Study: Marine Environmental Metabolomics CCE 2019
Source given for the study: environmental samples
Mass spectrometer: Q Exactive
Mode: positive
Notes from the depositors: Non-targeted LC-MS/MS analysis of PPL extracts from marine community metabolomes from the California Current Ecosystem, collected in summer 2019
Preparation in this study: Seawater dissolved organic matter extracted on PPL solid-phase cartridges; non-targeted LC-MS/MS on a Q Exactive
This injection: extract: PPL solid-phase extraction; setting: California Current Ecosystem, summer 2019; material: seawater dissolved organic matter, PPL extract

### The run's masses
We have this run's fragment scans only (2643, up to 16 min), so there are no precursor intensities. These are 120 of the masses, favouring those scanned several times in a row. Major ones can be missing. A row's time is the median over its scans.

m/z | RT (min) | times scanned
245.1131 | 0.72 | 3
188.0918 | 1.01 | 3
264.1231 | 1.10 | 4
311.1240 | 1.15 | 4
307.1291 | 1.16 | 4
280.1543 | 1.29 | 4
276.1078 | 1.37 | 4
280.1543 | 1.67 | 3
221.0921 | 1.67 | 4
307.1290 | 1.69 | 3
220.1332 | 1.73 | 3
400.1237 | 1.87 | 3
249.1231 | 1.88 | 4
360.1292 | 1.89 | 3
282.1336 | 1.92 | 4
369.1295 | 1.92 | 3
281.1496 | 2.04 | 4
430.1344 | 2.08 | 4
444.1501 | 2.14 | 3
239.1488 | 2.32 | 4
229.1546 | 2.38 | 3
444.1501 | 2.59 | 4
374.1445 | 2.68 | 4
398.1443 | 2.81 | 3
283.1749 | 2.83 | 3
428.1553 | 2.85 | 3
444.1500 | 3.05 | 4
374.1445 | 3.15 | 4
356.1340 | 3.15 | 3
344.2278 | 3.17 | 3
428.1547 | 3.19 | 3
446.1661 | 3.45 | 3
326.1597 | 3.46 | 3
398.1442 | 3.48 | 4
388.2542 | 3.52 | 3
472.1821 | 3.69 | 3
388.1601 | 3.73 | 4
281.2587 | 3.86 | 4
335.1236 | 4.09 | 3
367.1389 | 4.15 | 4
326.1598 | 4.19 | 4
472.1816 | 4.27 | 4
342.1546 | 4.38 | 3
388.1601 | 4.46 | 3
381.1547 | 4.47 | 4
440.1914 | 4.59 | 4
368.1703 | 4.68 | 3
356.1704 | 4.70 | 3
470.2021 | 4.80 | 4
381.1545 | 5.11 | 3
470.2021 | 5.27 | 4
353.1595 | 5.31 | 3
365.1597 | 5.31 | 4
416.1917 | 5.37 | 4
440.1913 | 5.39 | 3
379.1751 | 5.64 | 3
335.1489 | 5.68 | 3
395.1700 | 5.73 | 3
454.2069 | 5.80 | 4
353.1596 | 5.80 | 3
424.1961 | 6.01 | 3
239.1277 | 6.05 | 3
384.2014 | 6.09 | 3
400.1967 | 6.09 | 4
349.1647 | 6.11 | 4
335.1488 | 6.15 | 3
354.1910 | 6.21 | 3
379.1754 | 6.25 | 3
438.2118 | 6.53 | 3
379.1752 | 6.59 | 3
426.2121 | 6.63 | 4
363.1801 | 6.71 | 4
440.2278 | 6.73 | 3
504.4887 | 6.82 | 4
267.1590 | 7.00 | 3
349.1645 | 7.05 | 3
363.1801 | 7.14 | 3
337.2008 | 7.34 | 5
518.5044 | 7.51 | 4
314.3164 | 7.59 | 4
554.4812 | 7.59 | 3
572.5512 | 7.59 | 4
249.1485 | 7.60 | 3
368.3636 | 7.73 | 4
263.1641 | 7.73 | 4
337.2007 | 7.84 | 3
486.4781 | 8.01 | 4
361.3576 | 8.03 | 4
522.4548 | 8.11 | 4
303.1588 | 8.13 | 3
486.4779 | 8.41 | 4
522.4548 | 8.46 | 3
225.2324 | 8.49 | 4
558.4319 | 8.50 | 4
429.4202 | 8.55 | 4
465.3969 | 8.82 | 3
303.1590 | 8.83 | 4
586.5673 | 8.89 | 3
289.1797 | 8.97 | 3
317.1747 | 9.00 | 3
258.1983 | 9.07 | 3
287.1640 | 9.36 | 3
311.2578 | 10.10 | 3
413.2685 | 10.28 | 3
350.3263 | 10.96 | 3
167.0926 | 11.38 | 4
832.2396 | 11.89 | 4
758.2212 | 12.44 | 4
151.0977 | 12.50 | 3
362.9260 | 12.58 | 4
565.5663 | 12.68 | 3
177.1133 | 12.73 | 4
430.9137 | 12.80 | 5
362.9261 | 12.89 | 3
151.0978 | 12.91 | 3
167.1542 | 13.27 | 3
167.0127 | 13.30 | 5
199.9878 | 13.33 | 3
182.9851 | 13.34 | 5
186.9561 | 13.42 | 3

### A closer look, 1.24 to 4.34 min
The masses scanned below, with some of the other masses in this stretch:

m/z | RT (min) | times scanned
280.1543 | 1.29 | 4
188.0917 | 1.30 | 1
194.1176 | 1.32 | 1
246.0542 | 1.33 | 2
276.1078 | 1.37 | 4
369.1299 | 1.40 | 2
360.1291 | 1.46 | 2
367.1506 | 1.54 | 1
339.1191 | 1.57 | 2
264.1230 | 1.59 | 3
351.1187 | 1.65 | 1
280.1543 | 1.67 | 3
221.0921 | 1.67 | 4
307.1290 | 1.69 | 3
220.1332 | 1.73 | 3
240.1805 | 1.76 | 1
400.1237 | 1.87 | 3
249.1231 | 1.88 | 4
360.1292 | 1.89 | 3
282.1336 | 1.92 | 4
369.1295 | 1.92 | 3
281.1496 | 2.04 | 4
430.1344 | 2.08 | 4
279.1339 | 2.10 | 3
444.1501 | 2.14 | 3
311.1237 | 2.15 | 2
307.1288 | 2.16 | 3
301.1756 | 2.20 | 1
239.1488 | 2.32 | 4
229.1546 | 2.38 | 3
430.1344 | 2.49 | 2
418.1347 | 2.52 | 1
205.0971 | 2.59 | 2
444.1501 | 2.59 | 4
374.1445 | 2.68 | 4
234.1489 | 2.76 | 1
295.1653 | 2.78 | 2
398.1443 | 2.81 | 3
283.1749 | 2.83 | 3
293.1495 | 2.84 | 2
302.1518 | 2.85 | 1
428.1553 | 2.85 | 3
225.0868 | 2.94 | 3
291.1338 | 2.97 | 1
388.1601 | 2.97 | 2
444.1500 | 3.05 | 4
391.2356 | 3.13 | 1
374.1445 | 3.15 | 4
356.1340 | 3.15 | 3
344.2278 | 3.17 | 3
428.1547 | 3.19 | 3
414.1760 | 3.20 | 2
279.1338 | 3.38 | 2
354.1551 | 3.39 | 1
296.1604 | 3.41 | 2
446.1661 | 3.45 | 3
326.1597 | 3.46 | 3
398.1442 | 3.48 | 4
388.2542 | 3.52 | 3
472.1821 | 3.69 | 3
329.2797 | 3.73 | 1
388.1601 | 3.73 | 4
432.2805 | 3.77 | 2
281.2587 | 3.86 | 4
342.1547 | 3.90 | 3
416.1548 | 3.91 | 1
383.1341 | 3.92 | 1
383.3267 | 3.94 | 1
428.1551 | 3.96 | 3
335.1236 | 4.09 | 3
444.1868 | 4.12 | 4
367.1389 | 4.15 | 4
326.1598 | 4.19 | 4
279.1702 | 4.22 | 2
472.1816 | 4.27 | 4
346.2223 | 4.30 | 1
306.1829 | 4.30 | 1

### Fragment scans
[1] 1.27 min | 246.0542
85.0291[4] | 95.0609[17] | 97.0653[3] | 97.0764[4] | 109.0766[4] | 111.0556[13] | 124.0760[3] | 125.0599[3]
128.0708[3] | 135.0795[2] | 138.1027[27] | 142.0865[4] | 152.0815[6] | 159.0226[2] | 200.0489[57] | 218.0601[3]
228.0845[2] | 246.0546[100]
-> Tentative composition C8H12N3O4S+.
Peaks: m/z 85.0291 C4H5O2+; m/z 95.0609 C5H7N2+; m/z 97.0764 C5H9N2+; m/z 109.0766 C6H9N2+; m/z 111.0556 C5H7N2O+; m/z 124.0760 C7H10NO+; m/z 125.0599 C7H9O2+; m/z 128.0708 C6H10NO2+; m/z 138.1027 C7H12N3+; m/z 142.0865 C7H12NO2+; m/z 152.0815 C7H10N3O+; m/z 159.0226 C5H7N2O2S+; m/z 200.0489 C7H10N3O2S+; m/z 218.0601 C7H12N3O3S+; m/z 246.0546 C8H12N3O4S+ (precursor)

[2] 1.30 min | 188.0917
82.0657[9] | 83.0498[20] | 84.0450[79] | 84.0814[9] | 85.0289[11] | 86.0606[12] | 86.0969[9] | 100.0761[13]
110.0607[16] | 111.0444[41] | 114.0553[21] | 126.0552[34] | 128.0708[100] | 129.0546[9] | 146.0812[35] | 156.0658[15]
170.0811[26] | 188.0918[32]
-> Composition C8H14NO4+; not identified further. Class: Organooxygen compounds.
Peaks: m/z 82.0657 C5H8N+; m/z 83.0498 C5H7O+; m/z 84.0450 C4H6NO+; m/z 84.0814 C5H10N+; m/z 85.0289 C4H5O2+; m/z 86.0606 C4H8NO+; m/z 86.0969 C5H12N+; m/z 100.0761 C5H10NO+; m/z 110.0607 C6H8NO+; m/z 111.0444 C6H7O2+; m/z 114.0553 C5H8NO2+; m/z 126.0552 C6H8NO2+; m/z 128.0708 C6H10NO2+; m/z 129.0546 C6H9O3+; m/z 146.0812 C6H12NO3+; m/z 156.0658 C7H10NO3+; m/z 170.0811 C8H12NO3+; m/z 188.0918 C8H14NO4+ (precursor)

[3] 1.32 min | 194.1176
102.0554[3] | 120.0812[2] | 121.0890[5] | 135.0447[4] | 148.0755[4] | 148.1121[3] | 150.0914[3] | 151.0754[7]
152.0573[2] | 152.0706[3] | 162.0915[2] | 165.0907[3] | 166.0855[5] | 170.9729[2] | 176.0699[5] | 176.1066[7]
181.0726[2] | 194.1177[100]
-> Composition C11H16NO2+; not identified further.
Peaks: m/z 102.0554 C4H8NO2+; m/z 120.0812 C8H10N+; m/z 135.0447 C8H7O2+; m/z 148.0755 C9H10NO+; m/z 148.1121 C10H14N+; m/z 150.0914 C9H12NO+; m/z 151.0754 C9H11O2+; m/z 152.0706 C8H10NO2+; m/z 162.0915 C10H12NO+; m/z 165.0907 C10H13O2+; m/z 176.1066 C11H14NO+; m/z 194.1177 C11H16NO2+ (precursor)

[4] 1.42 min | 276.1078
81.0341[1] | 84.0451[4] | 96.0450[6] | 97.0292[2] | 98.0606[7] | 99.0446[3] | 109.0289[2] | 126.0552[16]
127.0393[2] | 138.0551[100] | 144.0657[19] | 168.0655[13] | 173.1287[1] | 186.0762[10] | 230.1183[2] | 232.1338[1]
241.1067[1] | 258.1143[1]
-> Composition C11H18NO7+; not identified further. Class: Organooxygen compounds.
Peaks: m/z 96.0450 C5H6NO+; m/z 98.0606 C5H8NO+; m/z 126.0552 C6H8NO2+; m/z 138.0551 C7H8NO2+; m/z 144.0657 C6H10NO3+; m/z 168.0655 C8H10NO3+; m/z 186.0762 C8H12NO4+

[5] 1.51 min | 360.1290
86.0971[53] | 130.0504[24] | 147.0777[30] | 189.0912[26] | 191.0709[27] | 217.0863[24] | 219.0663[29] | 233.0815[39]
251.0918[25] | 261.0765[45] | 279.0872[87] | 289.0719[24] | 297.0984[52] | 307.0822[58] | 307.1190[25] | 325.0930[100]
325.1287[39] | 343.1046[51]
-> Composition C15H22NO9+; not identified further.
Peaks: m/z 189.0912 C12H13O2+; m/z 191.0709 C11H11O3+; m/z 217.0863 C13H13O3+; m/z 219.0663 C12H11O4+; m/z 233.0815 C13H13O4+; m/z 251.0918 C13H15O5+; m/z 261.0765 C14H13O5+; m/z 279.0872 C14H15O6+; m/z 289.0719 C15H13O6+; m/z 297.0984 C14H17O7+; m/z 307.0822 C15H15O7+; m/z 325.0930 C15H17O8+

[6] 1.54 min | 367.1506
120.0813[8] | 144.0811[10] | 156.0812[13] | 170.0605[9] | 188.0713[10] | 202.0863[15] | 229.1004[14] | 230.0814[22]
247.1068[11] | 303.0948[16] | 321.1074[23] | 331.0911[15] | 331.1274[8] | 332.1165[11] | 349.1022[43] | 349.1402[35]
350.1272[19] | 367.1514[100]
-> C17H23N2O7+; most likely C17H22N2O7 as [M+H]+. No structure assigned.
Peaks: m/z 120.0813 C8H10N+; m/z 144.0811 C10H10N+; m/z 156.0812 C11H10N+; m/z 170.0605 C11H8NO+; m/z 188.0713 C11H10NO2+; m/z 202.0863 C12H12NO2+; m/z 230.0814 C13H12NO3+; m/z 349.1402 C17H21N2O6+; m/z 367.1514 C17H23N2O7+ (precursor)

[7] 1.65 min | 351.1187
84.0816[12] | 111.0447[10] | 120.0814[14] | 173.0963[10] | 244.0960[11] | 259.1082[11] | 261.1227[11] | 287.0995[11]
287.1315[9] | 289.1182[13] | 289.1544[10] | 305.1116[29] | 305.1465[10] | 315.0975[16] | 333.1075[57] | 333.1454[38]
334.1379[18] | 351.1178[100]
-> Tentative composition C16H19N2O7+.

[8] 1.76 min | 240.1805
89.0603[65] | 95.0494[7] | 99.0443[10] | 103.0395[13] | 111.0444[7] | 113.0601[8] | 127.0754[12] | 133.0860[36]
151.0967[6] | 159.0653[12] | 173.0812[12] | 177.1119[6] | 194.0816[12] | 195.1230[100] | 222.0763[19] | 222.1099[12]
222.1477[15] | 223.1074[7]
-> C10H26NO5+; most likely C10H22O5 as [M+NH4]+. No structure assigned.
Peaks: m/z 89.0603 C4H9O2+; m/z 95.0494 C6H7O+; m/z 99.0443 C5H7O2+; m/z 103.0395 C4H7O3+; m/z 111.0444 C6H7O2+; m/z 113.0601 C6H9O2+; m/z 127.0754 C7H11O2+; m/z 151.0967 C6H15O4+; m/z 177.1119 C8H17O4+; m/z 195.1230 C8H19O5+

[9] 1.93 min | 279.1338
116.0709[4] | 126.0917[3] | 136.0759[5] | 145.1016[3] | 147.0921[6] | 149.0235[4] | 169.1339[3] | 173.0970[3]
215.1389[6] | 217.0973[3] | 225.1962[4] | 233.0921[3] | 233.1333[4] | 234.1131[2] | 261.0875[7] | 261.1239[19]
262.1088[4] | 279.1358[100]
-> C14H19N2O4+; most likely C14H18N2O4 as [M+H]+. No structure assigned.
Peaks: m/z 116.0709 C5H10NO2+; m/z 126.0917 C7H12NO+; m/z 136.0759 C8H10NO+; m/z 147.0921 C9H11N2+; m/z 149.0235 C8H5O3+; m/z 173.0970 C12H13O+; m/z 217.0973 C12H13N2O2+; m/z 233.0921 C12H13N2O3+; m/z 234.1131 C13H16NO3+; m/z 261.1239 C14H17N2O3+; m/z 262.1088 C14H16NO4+; m/z 279.1358 C14H19N2O4+ (precursor)

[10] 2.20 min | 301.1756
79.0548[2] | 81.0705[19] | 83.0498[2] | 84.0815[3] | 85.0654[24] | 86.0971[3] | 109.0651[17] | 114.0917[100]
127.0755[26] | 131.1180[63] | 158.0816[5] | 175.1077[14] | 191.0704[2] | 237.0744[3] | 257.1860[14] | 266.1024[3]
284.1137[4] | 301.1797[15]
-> Tentative composition C14H25N2O5+.
Peaks: m/z 81.0705 C6H9+; m/z 85.0654 C5H9O+; m/z 109.0651 C7H9O+; m/z 114.0917 C6H12NO+; m/z 127.0755 C7H11O2+; m/z 131.1180 C6H15N2O+; m/z 158.0816 C7H12NO3+; m/z 175.1077 C7H15N2O3+; m/z 257.1860 C13H25N2O3+; m/z 301.1797 C14H25N2O5+ (precursor)

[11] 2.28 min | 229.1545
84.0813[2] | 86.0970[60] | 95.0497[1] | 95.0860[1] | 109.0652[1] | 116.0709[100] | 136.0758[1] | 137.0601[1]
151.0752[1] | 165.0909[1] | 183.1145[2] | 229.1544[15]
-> Tentatively H-Ile-Pro-OH, CCC(C)C(N)C(=O)N1CCCC1C(=O)O or a related isomer (C11H20N2O3, [M+H]+). Class: Carboxylic acids and derivatives.
Peaks: m/z 86.0970 C5H12N+; m/z 116.0709 C5H10NO2+; m/z 229.1544 C11H21N2O3+ (precursor)
Chance of each structure for C11H20N2O3 [M+H]+: H-Ile-Pro-OH, CCC(C)C(N)C(=O)N1CCCC1C(=O)O 0.18; Leucylproline, CC(C)CC(N)C(=O)N1CCCC1C(=O)O 0.14; other 0.68

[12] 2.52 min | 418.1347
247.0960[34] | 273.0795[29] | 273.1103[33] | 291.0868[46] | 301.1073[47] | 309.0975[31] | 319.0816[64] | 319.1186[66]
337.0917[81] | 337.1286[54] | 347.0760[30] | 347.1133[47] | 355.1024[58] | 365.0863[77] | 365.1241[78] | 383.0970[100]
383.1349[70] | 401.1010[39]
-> Tentative composition C17H24NO11+.

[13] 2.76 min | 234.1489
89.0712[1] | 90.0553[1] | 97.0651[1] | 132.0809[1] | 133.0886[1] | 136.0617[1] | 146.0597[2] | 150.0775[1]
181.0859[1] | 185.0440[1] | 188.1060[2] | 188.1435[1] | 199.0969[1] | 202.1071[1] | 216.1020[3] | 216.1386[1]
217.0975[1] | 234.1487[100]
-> Composition C14H20NO2+; not identified further.

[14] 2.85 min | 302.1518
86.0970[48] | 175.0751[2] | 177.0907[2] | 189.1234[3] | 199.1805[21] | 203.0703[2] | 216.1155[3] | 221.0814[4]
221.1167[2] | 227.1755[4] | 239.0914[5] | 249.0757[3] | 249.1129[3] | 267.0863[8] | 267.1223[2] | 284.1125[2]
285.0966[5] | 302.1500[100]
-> Probably not a sample metabolite as such: calcium adduct ion, CaC12H26N2O4+.

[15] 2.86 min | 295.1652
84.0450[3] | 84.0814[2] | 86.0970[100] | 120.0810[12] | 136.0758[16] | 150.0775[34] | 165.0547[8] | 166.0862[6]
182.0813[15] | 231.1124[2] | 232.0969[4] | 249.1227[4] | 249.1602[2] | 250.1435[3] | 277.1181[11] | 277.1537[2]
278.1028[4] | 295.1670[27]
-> Tentatively H-Leu-Tyr-OH, CC(C)CC(N)C(=O)NC(Cc1ccc(O)cc1)C(=O)O or a related isomer (C15H22N2O4, [M+H]+). Class: Carboxylic acids and derivatives.
Peaks: m/z 86.0970 C5H12N+; m/z 120.0810 C8H10N+; m/z 136.0758 C8H10NO+; m/z 165.0547 C9H9O3+; m/z 166.0862 C9H12NO2+; m/z 182.0813 C9H12NO3+; m/z 295.1670 C15H23N2O4+ (precursor)

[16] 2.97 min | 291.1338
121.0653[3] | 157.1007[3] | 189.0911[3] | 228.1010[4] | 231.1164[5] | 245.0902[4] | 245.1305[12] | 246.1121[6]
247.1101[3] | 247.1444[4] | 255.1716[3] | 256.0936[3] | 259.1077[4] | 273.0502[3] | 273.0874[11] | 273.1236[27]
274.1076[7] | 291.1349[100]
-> Tentative composition C15H19N2O4+. This ion alone may not settle the call.

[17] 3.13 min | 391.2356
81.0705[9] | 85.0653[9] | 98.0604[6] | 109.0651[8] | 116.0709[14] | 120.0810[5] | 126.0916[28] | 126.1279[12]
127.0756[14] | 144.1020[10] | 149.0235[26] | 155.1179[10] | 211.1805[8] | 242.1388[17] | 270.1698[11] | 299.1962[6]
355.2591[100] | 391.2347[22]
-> Losses from the precursor: HCl to 355.2591. Fragments with one fitting formula: 155.1179 C8H15N2O+, 149.0235 C8H5O3+, 144.1020 C7H14NO2+, 127.0756 C7H11O2+, 126.1279 C8H16N+, 126.0916 C7H12NO+, 120.0810 C8H10N+, 116.0709 C5H10NO2+, 109.0651 C7H9O+, 98.0604 C5H8NO+, 85.0653 C5H9O+, 81.0705 C6H9+.

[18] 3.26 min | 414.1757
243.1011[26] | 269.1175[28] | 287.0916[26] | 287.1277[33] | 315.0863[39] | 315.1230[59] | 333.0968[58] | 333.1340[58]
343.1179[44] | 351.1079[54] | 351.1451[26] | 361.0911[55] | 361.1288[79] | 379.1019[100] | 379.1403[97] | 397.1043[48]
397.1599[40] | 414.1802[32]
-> C19H28NO9+; most likely C19H24O9 as [M+NH4]+. No structure assigned.
Peaks: m/z 269.1175 C17H17O3+; m/z 287.0916 C16H15O5+; m/z 287.1277 C17H19O4+; m/z 315.0863 C17H15O6+; m/z 315.1230 C18H19O5+; m/z 333.1340 C18H21O6+; m/z 343.1179 C19H19O6+; m/z 351.1079 C17H19O8+; m/z 351.1451 C18H23O7+; m/z 361.1288 C19H21O7+; m/z 379.1403 C19H23O8+; m/z 414.1802 C19H28NO9+ (precursor)

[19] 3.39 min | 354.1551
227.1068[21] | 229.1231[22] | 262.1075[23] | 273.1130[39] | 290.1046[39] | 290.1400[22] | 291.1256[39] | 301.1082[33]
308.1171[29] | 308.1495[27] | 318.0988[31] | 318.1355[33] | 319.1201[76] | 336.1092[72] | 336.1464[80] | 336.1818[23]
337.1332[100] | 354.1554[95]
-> Tentative composition C17H24NO7+.

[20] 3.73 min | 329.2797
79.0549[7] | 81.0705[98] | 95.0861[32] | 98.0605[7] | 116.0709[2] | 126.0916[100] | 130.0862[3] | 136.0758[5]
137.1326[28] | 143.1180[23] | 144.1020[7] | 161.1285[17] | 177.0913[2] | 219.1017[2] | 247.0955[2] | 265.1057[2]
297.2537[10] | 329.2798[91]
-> Candidate ion formulas, none certain: C18H37N2O3+ 0.78. The first would be C18H36N2O3 as [M+H]+. Under C18H37N2O3+: assigned ions: 297.2537 C17H33N2O2+, 161.1285 C7H17N2O2+, 144.1020 C7H14NO2+, 143.1180 C7H15N2O+, 137.1326 C10H17+, 136.0758 C8H10NO+, 126.0916 C7H12NO+, 98.0605 C5H8NO+, 95.0861 C7H11+, 81.0705 C6H9+, 79.0549 C6H7+.

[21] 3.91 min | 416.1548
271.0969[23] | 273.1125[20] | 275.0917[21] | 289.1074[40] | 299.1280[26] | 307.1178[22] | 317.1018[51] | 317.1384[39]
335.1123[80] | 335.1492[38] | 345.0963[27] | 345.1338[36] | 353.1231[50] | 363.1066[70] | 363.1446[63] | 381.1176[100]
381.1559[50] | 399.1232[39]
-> C18H26NO10+; most likely C18H22O10 as [M+NH4]+. No structure assigned.

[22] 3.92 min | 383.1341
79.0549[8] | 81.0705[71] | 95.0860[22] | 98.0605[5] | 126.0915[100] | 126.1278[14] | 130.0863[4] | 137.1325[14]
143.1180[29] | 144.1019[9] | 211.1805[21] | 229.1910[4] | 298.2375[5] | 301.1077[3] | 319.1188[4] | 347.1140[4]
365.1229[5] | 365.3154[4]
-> Tentative composition C18H23O9+. This scan alone may not settle the call.

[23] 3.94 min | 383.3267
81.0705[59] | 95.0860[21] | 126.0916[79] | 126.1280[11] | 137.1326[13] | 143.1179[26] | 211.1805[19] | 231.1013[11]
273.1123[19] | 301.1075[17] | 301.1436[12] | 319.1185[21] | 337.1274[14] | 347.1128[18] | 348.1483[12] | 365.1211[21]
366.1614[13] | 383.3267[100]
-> Tentative composition C22H43N2O3+.

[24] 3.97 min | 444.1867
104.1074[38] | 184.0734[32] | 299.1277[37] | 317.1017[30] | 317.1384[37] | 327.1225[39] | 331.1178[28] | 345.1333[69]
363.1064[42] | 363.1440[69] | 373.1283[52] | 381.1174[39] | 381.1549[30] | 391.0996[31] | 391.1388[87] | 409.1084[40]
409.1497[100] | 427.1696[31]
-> Fragments with one fitting formula: 104.1074 C5H14NO+. Candidate ion formulas, none certain: C20H30NO10+ 0.42.

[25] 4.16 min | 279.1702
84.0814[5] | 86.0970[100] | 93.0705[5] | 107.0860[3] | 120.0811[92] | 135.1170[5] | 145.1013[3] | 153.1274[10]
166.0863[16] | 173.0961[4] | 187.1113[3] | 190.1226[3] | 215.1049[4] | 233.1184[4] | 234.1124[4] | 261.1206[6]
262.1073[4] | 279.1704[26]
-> Tentatively H-Leu-Phe-OH, CC(C)CC(N)C(=O)NC(Cc1ccccc1)C(=O)O or a related isomer (C15H22N2O3, [M+H]+). Class: Carboxylic acids and derivatives.
Peaks: m/z 84.0814 C5H10N+; m/z 86.0970 C5H12N+; m/z 93.0705 C7H9+; m/z 120.0811 C8H10N+; m/z 135.1170 C10H15+; m/z 153.1274 C10H17O+; m/z 166.0863 C9H12NO2+; m/z 279.1704 C15H23N2O3+ (precursor)

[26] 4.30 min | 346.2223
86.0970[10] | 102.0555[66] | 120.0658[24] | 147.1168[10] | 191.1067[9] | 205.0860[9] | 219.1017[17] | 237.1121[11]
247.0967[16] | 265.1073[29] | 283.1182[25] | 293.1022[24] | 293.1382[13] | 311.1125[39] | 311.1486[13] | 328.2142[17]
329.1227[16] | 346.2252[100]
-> C17H32NO6+; most likely C17H31NO6 as [M+H]+. No structure assigned.

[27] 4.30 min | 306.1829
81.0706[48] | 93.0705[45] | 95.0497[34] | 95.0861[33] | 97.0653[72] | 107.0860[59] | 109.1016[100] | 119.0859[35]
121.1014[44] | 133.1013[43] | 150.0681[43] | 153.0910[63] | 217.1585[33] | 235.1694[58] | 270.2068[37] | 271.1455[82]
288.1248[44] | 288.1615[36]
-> Losses from the precursor: H2O + NH3 to 271.1455, HCl to 270.2068. Fragments with one fitting formula: 119.0859 C9H11+, 109.1016 C8H13+, 107.0860 C8H11+, 97.0653 C6H9O+, 95.0861 C7H11+, 95.0497 C6H7O+, 93.0705 C7H9+, 81.0706 C6H9+.

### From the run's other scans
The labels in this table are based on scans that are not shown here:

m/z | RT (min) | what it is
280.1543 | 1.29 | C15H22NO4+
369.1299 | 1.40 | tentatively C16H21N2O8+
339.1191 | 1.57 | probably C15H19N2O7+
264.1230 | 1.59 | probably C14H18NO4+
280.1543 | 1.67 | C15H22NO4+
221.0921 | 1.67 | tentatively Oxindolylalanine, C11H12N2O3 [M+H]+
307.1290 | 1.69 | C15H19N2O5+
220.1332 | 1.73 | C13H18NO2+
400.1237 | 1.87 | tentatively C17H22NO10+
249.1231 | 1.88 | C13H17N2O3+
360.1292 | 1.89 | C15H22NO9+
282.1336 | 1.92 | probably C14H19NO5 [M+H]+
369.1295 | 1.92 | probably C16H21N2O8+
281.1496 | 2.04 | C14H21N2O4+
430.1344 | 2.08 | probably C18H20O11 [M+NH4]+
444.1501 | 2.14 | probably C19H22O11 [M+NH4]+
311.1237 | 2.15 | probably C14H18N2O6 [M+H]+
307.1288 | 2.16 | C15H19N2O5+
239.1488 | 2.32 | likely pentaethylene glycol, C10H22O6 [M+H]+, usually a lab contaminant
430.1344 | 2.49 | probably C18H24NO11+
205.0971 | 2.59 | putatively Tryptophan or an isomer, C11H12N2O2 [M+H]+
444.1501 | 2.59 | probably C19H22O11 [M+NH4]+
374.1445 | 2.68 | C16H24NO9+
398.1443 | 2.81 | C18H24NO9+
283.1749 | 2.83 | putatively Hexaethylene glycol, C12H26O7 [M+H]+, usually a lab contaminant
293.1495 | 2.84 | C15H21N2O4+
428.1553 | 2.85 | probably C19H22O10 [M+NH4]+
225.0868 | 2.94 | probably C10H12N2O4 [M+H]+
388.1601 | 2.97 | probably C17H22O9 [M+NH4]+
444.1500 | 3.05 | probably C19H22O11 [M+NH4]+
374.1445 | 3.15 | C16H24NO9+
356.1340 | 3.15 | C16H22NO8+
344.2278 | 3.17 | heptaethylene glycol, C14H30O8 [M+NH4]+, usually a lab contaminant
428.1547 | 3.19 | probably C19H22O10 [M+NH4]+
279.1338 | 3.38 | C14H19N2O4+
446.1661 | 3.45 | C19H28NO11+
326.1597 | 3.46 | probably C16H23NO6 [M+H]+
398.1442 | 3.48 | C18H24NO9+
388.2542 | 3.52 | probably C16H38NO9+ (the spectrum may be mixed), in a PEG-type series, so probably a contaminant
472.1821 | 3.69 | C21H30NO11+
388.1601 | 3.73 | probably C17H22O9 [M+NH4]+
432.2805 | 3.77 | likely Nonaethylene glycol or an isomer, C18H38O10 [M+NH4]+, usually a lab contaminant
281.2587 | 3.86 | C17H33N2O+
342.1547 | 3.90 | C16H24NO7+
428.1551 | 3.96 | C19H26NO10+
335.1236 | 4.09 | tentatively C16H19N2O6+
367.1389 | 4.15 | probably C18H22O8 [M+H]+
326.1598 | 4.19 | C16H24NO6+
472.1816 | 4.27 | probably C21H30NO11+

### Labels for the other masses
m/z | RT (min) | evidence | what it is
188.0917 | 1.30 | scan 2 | C8H14NO4+
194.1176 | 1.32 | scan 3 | C11H16NO2+
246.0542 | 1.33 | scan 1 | tentatively C8H12N3O4S+
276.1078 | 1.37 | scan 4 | C11H18NO7+
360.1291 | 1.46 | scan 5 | C15H22NO9+
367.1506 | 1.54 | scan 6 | probably C17H22N2O7 [M+H]+
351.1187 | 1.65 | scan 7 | tentatively C16H19N2O7+
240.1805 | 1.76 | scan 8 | probably C10H22O5 [M+NH4]+
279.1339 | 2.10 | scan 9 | probably C14H18N2O4 [M+H]+
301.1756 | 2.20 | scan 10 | tentatively C14H25N2O5+
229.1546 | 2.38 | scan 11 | tentatively H-Ile-Pro-OH or an isomer, C11H20N2O3 [M+H]+
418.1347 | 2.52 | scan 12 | tentatively C17H24NO11+
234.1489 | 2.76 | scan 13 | probably C14H20NO2+
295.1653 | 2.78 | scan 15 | tentatively H-Leu-Tyr-OH or an isomer, C15H22N2O4 [M+H]+
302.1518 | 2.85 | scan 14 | probably a calcium adduct ion
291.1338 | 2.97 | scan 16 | tentatively C15H19N2O4+
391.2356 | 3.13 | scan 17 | unknown
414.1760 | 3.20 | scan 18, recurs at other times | probably C19H24O9 [M+NH4]+ (perhaps background, or a peak's tail)
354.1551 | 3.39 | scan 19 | tentatively C17H24NO7+
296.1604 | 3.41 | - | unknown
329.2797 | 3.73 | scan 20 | unknown
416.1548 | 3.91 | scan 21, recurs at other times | probably C18H22O10 [M+NH4]+ (perhaps background, or a peak's tail)
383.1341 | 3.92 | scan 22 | tentatively C18H23O9+
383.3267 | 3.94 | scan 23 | tentatively C22H43N2O3+
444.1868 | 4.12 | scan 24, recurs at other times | unknown (perhaps background, or a peak's tail)
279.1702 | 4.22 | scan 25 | tentatively H-Leu-Phe-OH or an isomer, C15H22N2O3 [M+H]+
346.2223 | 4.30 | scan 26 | probably C17H31NO6 [M+H]+
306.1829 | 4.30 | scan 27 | unknown